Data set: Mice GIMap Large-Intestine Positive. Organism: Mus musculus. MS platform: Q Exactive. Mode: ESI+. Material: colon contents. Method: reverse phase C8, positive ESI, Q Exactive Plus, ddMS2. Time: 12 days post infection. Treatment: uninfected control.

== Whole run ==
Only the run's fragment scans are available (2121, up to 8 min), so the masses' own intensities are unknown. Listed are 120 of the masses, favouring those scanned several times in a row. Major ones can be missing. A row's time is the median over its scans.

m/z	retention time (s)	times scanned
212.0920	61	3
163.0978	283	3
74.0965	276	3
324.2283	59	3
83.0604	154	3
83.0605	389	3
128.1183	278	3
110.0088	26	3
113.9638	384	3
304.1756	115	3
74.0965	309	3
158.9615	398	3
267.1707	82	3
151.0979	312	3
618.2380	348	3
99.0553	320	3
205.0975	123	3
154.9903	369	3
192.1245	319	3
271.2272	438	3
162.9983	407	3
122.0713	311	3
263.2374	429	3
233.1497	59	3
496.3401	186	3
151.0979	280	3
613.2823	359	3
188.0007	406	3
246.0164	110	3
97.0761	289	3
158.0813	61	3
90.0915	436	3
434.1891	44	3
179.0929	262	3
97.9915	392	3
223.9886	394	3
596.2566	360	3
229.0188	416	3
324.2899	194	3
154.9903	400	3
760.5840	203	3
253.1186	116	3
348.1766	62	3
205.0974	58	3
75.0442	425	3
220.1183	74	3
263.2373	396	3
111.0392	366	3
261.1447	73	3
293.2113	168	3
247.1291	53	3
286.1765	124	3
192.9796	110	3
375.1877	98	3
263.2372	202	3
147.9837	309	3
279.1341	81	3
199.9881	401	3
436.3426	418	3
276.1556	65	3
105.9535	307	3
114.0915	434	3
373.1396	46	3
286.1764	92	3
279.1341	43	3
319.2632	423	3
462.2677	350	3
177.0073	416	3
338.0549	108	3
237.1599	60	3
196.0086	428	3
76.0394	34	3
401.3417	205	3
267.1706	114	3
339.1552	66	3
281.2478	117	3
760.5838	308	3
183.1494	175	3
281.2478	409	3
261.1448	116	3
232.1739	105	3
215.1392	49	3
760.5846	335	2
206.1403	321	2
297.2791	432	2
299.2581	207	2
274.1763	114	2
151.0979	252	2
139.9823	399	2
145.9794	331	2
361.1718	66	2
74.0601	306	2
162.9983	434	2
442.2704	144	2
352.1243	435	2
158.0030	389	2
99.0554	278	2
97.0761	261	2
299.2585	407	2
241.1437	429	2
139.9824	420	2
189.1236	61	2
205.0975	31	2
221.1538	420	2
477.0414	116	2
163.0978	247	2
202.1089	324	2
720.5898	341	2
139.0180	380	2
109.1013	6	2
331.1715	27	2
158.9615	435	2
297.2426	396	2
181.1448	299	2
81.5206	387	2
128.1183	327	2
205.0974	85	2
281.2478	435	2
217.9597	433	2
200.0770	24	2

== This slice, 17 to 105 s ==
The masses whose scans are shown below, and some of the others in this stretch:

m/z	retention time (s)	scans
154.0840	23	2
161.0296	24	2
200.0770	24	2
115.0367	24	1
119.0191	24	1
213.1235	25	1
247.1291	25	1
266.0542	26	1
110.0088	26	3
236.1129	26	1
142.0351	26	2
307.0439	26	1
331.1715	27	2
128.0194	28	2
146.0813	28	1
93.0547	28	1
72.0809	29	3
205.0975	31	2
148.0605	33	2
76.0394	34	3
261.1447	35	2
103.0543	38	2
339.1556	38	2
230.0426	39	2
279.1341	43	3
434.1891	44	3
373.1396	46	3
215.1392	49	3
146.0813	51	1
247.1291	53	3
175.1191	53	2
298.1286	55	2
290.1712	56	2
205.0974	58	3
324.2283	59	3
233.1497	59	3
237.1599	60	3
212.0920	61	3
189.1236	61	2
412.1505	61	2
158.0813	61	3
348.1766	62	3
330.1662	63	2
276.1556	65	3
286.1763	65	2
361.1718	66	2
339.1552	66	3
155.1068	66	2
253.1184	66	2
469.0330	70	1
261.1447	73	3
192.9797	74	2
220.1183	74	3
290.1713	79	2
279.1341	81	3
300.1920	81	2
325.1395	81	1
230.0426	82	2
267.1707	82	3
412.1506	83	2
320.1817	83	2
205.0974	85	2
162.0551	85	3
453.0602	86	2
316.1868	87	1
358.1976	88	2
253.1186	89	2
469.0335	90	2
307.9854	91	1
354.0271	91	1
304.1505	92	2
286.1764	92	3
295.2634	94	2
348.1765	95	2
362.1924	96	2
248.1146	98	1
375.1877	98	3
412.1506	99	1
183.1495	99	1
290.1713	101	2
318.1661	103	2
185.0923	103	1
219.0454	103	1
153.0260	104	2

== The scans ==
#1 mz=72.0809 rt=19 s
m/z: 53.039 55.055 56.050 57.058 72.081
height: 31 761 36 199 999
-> Ion formula C4H10N+; adduct and structure open.
Peaks:
55.055 = C4H7+ loss of NH3
56.050 = C3H6N+ loss of CH4
72.081 = C4H10N+ (precursor)

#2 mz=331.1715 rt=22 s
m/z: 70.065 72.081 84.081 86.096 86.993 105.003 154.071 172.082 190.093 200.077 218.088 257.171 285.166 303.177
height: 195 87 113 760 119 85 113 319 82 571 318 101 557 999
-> Mass differences fit CO to 303.177, CH2O2 to 285.166, C2H2O3 to 257.171. By mass alone: 86.096 C5H12N+, 84.081 C5H10N+, 72.081 C4H10N+, 70.065 C4H8N+.

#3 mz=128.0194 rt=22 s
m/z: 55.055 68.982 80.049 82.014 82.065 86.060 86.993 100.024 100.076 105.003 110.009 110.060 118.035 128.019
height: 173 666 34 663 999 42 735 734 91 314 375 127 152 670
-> Reads as magnesium adduct ion (MgC3H6NO3+).

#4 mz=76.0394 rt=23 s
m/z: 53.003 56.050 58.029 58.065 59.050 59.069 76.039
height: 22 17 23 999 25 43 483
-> Ion formula C2H6NO2+; adduct and structure open. Some main peaks are unassigned, so the spectrum may be mixed.

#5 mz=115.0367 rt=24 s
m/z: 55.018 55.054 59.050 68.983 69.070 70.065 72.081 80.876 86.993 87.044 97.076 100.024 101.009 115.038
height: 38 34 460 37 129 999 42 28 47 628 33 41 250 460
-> By mass alone: 59.050 C3H7O+.

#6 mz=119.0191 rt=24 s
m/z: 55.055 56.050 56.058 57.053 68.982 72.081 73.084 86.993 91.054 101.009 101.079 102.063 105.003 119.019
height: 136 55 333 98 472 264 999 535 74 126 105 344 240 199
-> Mass differences fit H2O to 101.009, CH4O to 86.993.

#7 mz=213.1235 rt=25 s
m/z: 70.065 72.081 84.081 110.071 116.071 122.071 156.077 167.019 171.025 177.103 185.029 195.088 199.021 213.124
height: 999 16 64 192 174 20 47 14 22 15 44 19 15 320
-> Likely Pro-Pro, O=C(O)C1CCCN1C(=O)C1CCCN1 or a close isomer (C10H16N2O3, [M+H]+).
Peaks:
70.065 = C4H8N+
84.081 = C5H10N+
116.071 = C5H10NO2+ loss of C5H7NO
213.124 = C10H17N2O3+ (precursor)

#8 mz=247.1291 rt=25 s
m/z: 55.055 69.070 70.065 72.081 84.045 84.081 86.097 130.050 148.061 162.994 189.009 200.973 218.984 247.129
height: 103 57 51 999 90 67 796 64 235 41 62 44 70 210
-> Likely Val-Glu, CC(C)C(N)C(=O)NC(CCC(=O)O)C(=O)O or a close isomer (C10H18N2O5, [M+H]+). Class: Carboxylic acids and derivatives.
Peaks:
55.055 = C4H7+
69.070 = C5H9+
70.065 = C4H8N+
72.081 = C4H10N+
84.045 = C4H6NO+
84.081 = C5H10N+
86.097 = C5H12N+
130.050 = C5H8NO3+
148.061 = C5H10NO4+ loss of C5H9NO
247.129 = C10H19N2O5+ (precursor)

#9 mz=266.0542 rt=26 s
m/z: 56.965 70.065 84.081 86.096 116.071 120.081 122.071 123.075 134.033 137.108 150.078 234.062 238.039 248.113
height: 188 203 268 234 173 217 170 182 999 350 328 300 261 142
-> By mass alone: 150.078 C6H8N5+, 122.071 C6H8N3+, 116.071 C5H10NO2+, 86.096 C5H12N+, 84.081 C5H10N+, 70.065 C4H8N+.

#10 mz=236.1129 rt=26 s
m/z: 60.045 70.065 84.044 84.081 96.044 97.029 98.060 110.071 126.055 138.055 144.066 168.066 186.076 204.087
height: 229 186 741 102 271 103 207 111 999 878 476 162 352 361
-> Likely Methyl 2-acetamido-2-deoxy-glucopyranoside, COC1OC(CO)C(O)C(O)C1NC(C)=O or a close isomer (C9H17NO6, [M+H]+). Class: Organooxygen compounds.
Peaks:
60.045 = C2H6NO+
70.065 = C4H8N+
84.044 = C4H6NO+
84.081 = C5H10N+
96.044 = C5H6NO+
97.029 = C5H5O2+
98.060 = C5H8NO+
126.055 = C6H8NO2+
138.055 = C7H8NO2+
144.066 = C6H10NO3+ loss of C3H8O3
168.066 = C8H10NO3+
186.076 = C8H12NO4+
204.087 = C8H14NO5+ loss of CH4O
Structure candidates for C9H17NO6 [M+H]+, most likely first:
29% Methyl 2-acetamido-2-deoxy-glucopyranoside, COC1OC(CO)C(O)C(O)C1NC(C)=O
4% COC1OC(CO)C(O)C(NC(C)=O)C1O
3% COC1OC(C(O)CO)C(O)C1NC(C)=O
64% none of these

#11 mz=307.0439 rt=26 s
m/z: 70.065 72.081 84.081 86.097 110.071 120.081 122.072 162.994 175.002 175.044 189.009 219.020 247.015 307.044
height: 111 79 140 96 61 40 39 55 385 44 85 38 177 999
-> [M+K]+ of C10H12N4O5; best candidate, uncertain: Inosine, O=c1nc[nH]c2c1ncn2C1OC(CO)C(O)C1O. This ion alone may not settle the call.
Peaks:
70.065 = C4H8N+
72.081 = C4H10N+
84.081 = C5H10N+
110.071 = C5H8N3+
120.081 = C8H10N+
122.072 = C6H8N3+
175.002 = C5H4KN4O+
307.044 = C10H12KN4O5+ (precursor)

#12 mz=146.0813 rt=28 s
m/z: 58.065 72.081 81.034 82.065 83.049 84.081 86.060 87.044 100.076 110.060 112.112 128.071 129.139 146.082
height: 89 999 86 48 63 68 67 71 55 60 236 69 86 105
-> C6H12NO3+; most likely C6H11NO3 as [M+H]+. No structure assigned. Class: Carboxylic acids and derivatives.
Peaks:
58.065 = C3H8N+ loss of C3H4O3
72.081 = C4H10N+ loss of C2H2O3
81.034 = C5H5O+
82.065 = C5H8N+ loss of CH2O2 + H2O
83.049 = C5H7O+ loss of CH5NO2
84.081 = C5H10N+ loss of CH2O3
86.060 = C4H8NO+ loss of C2H4O2
87.044 = C4H7O2+ loss of C2H5NO
100.076 = C5H10NO+ loss of CH2O2
110.060 = C6H8NO+ loss of 2 H2O
128.071 = C6H10NO2+ loss of H2O
146.082 = C6H12NO3+ (precursor)

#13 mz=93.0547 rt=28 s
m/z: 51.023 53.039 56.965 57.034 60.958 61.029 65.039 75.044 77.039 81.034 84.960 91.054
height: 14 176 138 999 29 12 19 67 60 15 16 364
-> [M+H]+ of C3H8O3; best candidate, uncertain: Glycerol, OCC(O)CO. Class: Organooxygen compounds.
Peaks:
57.034 = C3H5O+ loss of 2 H2O
75.044 = C3H7O2+ loss of H2O
Structure candidates for C3H8O3 [M+H]+, most likely first:
57% Glycerol, OCC(O)CO
43% none of these

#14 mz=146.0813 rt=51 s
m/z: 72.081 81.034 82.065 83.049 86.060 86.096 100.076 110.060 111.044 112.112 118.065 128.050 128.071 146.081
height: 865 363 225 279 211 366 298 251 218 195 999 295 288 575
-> Best ion formula, uncertain: C6H12NO3+.
Peaks:
72.081 = C4H10N+ loss of C2H2O3
81.034 = C5H5O+
82.065 = C5H8N+ loss of CH2O2 + H2O
83.049 = C5H7O+ loss of CH5NO2
86.060 = C4H8NO+ loss of C2H4O2
100.076 = C5H10NO+ loss of CH2O2
110.060 = C6H8NO+ loss of 2 H2O
111.044 = C6H7O2+ loss of H2O + NH3
128.071 = C6H10NO2+ loss of H2O
146.081 = C6H12NO3+ (precursor)

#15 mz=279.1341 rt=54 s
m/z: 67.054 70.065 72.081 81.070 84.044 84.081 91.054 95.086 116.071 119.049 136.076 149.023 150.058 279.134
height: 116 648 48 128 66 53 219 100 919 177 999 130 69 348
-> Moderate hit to tyrosyl-proline, c1cc(O)ccc1CC(N)C(=O)N1CCCC1C(=O)O; C14H18N2O4 as [M+H]+. The formula is firmer than the structure.
Peaks:
70.065 = C4H8N+
72.081 = C4H10N+
84.044 = C4H6NO+
84.081 = C5H10N+
91.054 = C7H7+
116.071 = C5H10NO2+
119.049 = C8H7O+
136.076 = C8H10NO+
149.023 = C8H5O3+
279.134 = C14H19N2O4+ (precursor)

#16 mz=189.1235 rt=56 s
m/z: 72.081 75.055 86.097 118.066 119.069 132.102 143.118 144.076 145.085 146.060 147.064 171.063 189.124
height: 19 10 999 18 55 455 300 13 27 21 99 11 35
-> Ion formula C8H17N2O3+; adduct and structure open.
Peaks:
86.097 = C5H12N+
132.102 = C6H14NO2+ loss of C2H3NO
143.118 = C7H15N2O+ loss of CH2O2
189.124 = C8H17N2O3+ (precursor)

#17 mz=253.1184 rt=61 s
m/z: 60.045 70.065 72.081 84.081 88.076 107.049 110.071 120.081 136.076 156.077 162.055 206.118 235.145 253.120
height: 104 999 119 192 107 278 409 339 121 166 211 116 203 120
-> C12H17N2O4+; most likely C12H16N2O4 as [M+H]+. No structure assigned.
Peaks:
60.045 = C2H6NO+
70.065 = C4H8N+
72.081 = C4H10N+
84.081 = C5H10N+
88.076 = C4H10NO+
107.049 = C7H7O+
120.081 = C8H10N+
136.076 = C8H10NO+
162.055 = C9H8NO2+ loss of C3H9NO2
253.120 = C12H17N2O4+ (precursor)

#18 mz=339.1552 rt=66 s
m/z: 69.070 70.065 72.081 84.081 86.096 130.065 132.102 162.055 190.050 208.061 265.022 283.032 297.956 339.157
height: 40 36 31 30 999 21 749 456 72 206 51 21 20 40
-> Best ion formula, uncertain: C16H23N2O6+.
Peaks:
69.070 = C5H9+
86.096 = C5H12N+
132.102 = C6H14NO2+
162.055 = C9H8NO2+
190.050 = C10H8NO3+
208.061 = C10H10NO4+
339.157 = C16H23N2O6+ (precursor)

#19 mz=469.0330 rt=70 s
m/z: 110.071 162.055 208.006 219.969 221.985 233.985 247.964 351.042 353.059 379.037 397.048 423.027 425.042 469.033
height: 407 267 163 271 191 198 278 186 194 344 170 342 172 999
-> C14H10FN8O8S+ fits the precursor's mass; [M+H]+ of C14H9FN8O8S. Structure not assigned.
Peaks:
351.042 = C11H8FN8O3S+
379.037 = C12H8FN8O4S+ loss of C2H2O4
397.048 = C12H10FN8O5S+ loss of C2O3
423.027 = C13H8FN8O6S+ loss of CH2O2
425.042 = C13H10FN8O6S+ loss of CO2
469.033 = C14H10FN8O8S+ (precursor)

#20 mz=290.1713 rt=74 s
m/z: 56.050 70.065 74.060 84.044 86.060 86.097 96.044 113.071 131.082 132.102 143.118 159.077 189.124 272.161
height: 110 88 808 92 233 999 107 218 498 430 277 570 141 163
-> C12H24N3O5+; most likely C12H23N3O5 as [M+H]+. No structure assigned.
Peaks:
56.050 = C3H6N+
70.065 = C4H8N+
74.060 = C3H8NO+
84.044 = C4H6NO+
86.060 = C4H8NO+
86.097 = C5H12N+
96.044 = C5H6NO+
113.071 = C5H9N2O+
131.082 = C5H11N2O2+
132.102 = C6H14NO2+
143.118 = C7H15N2O+
159.077 = C6H11N2O3+
189.124 = C8H17N2O3+
272.161 = C12H22N3O4+ loss of H2O
Structure candidates for C12H23N3O5 [M+H]+, most likely first:
29% Thr-Gly-Leu, CC(C)CC(NC(=O)CNC(=O)C(N)C(C)O)C(=O)O
13% Thr-Gly-Ile, CCC(C)C(NC(=O)CNC(=O)C(N)C(C)O)C(=O)O
58% none of these

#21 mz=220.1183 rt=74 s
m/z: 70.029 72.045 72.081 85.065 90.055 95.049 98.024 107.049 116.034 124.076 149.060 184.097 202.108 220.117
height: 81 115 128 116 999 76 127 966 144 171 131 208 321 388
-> Tentative: pantothenic acid (C9H17NO5, [M+H]+), CC(C)(CO)C(O)C(=O)NCCC(=O)O, or a close isomer.
Peaks:
70.029 = C3H4NO+
72.045 = C3H6NO+
85.065 = C5H9O+
90.055 = C3H8NO2+
95.049 = C6H7O+
98.024 = C4H4NO2+
116.034 = C4H6NO3+
124.076 = C7H10NO+
184.097 = C9H14NO3+ loss of 2 H2O
202.108 = C9H16NO4+ loss of H2O
220.117 = C9H18NO5+ (precursor)

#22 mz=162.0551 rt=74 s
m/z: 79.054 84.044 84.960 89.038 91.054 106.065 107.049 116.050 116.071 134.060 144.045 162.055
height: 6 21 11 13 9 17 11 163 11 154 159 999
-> Ion formula C9H8NO2+; adduct and structure open. Class: Quinolines and derivatives.
Peaks:
89.038 = C7H5+ loss of C2H3NO2
91.054 = C7H7+ loss of C2HNO2
106.065 = C7H8N+ loss of C2O2
107.049 = C7H7O+ loss of C2HNO
116.050 = C8H6N+ loss of CH2O2
134.060 = C8H8NO+ loss of CO
144.045 = C9H6NO+ loss of H2O
162.055 = C9H8NO2+ (precursor)

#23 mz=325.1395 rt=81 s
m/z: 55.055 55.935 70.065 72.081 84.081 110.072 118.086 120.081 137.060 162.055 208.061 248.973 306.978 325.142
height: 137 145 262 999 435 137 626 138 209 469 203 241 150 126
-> Best ion formula, uncertain: C15H21N2O6+.
Peaks:
55.055 = C4H7+
70.065 = C4H8N+
72.081 = C4H10N+
84.081 = C5H10N+
118.086 = C5H12NO2+
120.081 = C8H10N+
137.060 = C8H9O2+
162.055 = C9H8NO2+
208.061 = C10H10NO4+
325.142 = C15H21N2O6+ (precursor)

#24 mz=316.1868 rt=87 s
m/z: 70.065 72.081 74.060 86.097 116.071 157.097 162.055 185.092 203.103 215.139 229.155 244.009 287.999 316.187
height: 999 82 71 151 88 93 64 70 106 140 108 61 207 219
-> [M+H]+ of C14H25N3O5; a weak lead is Ser-Pro-Ile, CCC(C)C(NC(=O)C1CCCN1C(=O)C(N)CO)C(=O)O or something close to it.
Peaks:
70.065 = C4H8N+
72.081 = C4H10N+
74.060 = C3H8NO+
86.097 = C5H12N+
116.071 = C5H10NO2+
157.097 = C7H13N2O2+
162.055 = C9H8NO2+
185.092 = C8H13N2O3+
203.103 = C8H15N2O4+
215.139 = C10H19N2O3+
229.155 = C11H21N2O3+ loss of C3H5NO2
316.187 = C14H26N3O5+ (precursor)

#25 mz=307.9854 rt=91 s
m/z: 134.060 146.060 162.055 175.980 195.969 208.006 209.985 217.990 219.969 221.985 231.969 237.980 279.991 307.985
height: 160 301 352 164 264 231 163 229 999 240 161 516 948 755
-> Reads as iron adduct ion (FeC11H10NO6+).

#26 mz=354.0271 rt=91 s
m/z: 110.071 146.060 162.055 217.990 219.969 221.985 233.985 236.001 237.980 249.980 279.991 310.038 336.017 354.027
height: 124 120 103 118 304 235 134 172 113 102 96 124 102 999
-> Reads as iron adduct ion (FeC13H16NO7+).

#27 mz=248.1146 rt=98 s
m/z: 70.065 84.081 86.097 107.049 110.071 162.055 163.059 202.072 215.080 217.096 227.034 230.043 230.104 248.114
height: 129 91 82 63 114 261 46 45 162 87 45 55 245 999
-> Best ion formula, uncertain: C11H14N5O2+.
Peaks:
70.065 = C4H8N+
84.081 = C5H10N+
107.049 = C7H7O+
110.071 = C5H8N3+
162.055 = C9H8NO2+ loss of C2H6N4
202.072 = C9H8N5O+ loss of C2H6O
215.080 = C10H9N5O+•
217.096 = C10H11N5O+•
230.104 = C11H12N5O+ loss of H2O
248.114 = C11H14N5O2+ (precursor)

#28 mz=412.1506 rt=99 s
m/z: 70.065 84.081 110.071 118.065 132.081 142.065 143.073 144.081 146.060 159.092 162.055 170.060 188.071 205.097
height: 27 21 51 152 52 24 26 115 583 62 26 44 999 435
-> C21H22N3O6+; most likely C21H21N3O6 as [M+H]+. No structure assigned.
Peaks:
110.071 = C5H8N3+
118.065 = C8H8N+
132.081 = C9H10N+
144.081 = C10H10N+
146.060 = C9H8NO+
159.092 = C10H11N2+
170.060 = C11H8NO+
188.071 = C11H10NO2+
205.097 = C11H13N2O2+
Structure candidates for C21H21N3O6 [M+H]+, most likely first:
14% O=C(NC(Cc1ccc(O)cc1)C(=O)O)NC(Cc1c[nH]c2ccccc12)C(=O)O (in silico)
3% CC1(C(=O)O)CC(=CC=NC(Cc2c[nH]c3ccccc23)C(=O)O)C=C(C(=O)O)N1
83% none of these

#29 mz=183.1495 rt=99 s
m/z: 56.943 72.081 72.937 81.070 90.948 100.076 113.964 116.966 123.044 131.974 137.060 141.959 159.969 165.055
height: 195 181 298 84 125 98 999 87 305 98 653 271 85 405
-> Best ion formula, uncertain: C10H19N2O+. This spectrum alone may not be enough to confirm it. Some main peaks are unassigned, so the spectrum may be mixed.

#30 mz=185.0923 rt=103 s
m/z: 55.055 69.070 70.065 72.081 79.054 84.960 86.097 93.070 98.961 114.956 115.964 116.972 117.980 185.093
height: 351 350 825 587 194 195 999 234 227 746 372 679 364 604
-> Ion formula C8H13N2O3+; adduct and structure open.
Peaks:
55.055 = C4H7+
69.070 = C5H9+
70.065 = C4H8N+
72.081 = C4H10N+
79.054 = C6H7+
86.097 = C5H12N+ loss of C3HNO3
93.070 = C7H9+ loss of CH4N2O3
185.093 = C8H13N2O3+ (precursor)

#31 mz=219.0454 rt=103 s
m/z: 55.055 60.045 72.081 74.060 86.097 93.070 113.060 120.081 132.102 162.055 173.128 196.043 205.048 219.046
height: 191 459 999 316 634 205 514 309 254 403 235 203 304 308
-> By mass alone: 113.060 C6H9O2+, 74.060 C3H8NO+, 72.081 C4H10N+, 60.045 C2H6NO+, 55.055 C4H7+.

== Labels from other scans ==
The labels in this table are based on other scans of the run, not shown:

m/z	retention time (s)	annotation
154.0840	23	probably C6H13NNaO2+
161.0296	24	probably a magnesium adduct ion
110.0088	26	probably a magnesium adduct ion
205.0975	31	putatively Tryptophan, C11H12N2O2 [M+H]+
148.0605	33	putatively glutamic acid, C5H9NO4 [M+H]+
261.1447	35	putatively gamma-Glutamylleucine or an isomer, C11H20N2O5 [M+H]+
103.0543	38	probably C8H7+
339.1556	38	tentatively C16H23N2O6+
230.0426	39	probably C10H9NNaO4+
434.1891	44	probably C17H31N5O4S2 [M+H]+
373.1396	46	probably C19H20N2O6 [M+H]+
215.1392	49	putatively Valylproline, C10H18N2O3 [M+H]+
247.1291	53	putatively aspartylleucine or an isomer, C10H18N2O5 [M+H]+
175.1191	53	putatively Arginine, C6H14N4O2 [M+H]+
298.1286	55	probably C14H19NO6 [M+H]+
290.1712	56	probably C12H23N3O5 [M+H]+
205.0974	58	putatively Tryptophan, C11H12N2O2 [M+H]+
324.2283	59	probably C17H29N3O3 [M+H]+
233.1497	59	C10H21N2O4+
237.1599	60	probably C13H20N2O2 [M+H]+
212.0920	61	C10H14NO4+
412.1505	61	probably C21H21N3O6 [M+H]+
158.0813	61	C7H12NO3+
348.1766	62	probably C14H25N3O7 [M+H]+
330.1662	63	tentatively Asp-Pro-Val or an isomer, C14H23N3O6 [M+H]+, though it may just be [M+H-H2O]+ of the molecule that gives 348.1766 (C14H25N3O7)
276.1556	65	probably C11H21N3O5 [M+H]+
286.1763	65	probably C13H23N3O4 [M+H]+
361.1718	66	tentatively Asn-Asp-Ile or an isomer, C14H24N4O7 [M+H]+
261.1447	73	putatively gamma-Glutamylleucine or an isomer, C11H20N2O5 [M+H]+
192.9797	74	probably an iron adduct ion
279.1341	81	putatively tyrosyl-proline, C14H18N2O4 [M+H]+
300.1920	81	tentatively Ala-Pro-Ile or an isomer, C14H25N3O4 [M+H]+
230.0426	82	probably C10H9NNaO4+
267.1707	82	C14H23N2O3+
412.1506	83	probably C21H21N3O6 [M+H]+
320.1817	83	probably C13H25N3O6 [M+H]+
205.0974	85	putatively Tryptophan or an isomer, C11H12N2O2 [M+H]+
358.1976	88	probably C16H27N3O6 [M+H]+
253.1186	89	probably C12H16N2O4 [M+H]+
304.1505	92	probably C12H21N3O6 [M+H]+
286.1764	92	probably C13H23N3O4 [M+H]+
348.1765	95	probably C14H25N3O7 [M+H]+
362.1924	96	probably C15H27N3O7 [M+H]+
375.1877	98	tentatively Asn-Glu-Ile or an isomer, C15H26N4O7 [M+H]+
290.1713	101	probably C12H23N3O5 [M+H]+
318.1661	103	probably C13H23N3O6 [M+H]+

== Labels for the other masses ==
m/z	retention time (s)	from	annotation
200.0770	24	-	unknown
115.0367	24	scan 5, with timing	probably [M+Na]+ of the molecule that gives 93.0547 (tentatively Glycerol)
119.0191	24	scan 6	unknown
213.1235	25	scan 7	likely Pro-Pro or an isomer, C10H16N2O3 [M+H]+
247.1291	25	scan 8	likely Val-Glu or an isomer, C10H18N2O5 [M+H]+
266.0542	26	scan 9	unknown
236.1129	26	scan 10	likely Methyl 2-acetamido-2-deoxy-glucopyranoside or an isomer, C9H17NO6 [M+H]+
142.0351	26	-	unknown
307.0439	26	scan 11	tentatively Inosine, C10H12N4O5 [M+K]+
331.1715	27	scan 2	unknown
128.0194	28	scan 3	probably a magnesium adduct ion
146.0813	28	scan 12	probably C6H11NO3 [M+H]+
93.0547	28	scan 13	tentatively Glycerol, C3H8O3 [M+H]+
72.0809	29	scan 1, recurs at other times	C4H10N+ (perhaps background, or a peak's tail)
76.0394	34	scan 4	probably C2H6NO2+ (the spectrum may be mixed)
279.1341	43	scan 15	tentatively tyrosyl-proline or an isomer, C14H18N2O4 [M+H]+
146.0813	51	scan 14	tentatively C6H12NO3+
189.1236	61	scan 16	C8H17N2O3+
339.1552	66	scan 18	tentatively C16H23N2O6+
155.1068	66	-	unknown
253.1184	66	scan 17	probably C12H16N2O4 [M+H]+
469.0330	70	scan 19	probably C14H9FN8O8S [M+H]+
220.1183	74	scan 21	tentatively pantothenic acid or an isomer, C9H17NO5 [M+H]+
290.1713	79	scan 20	probably C12H23N3O5 [M+H]+
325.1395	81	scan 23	tentatively C15H21N2O6+
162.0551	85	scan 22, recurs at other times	C9H8NO2+ (perhaps background, or a peak's tail)
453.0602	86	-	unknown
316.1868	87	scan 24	tentatively Ser-Pro-Ile or an isomer, C14H25N3O5 [M+H]+
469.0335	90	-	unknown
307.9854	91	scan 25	probably an iron adduct ion
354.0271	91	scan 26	probably an iron adduct ion
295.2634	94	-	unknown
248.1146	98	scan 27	tentatively C11H14N5O2+
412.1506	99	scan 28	probably C21H21N3O6 [M+H]+
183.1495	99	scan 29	tentatively C10H19N2O+ (the spectrum may be mixed)
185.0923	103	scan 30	C8H13N2O3+
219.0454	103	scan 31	unknown
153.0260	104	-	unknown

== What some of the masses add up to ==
- At 28 s, 2 masses probably come from one molecule, tentatively Glycerol (C3H8O3): 93.0547 [M+H]+ and 115.0367 [M+Na]+.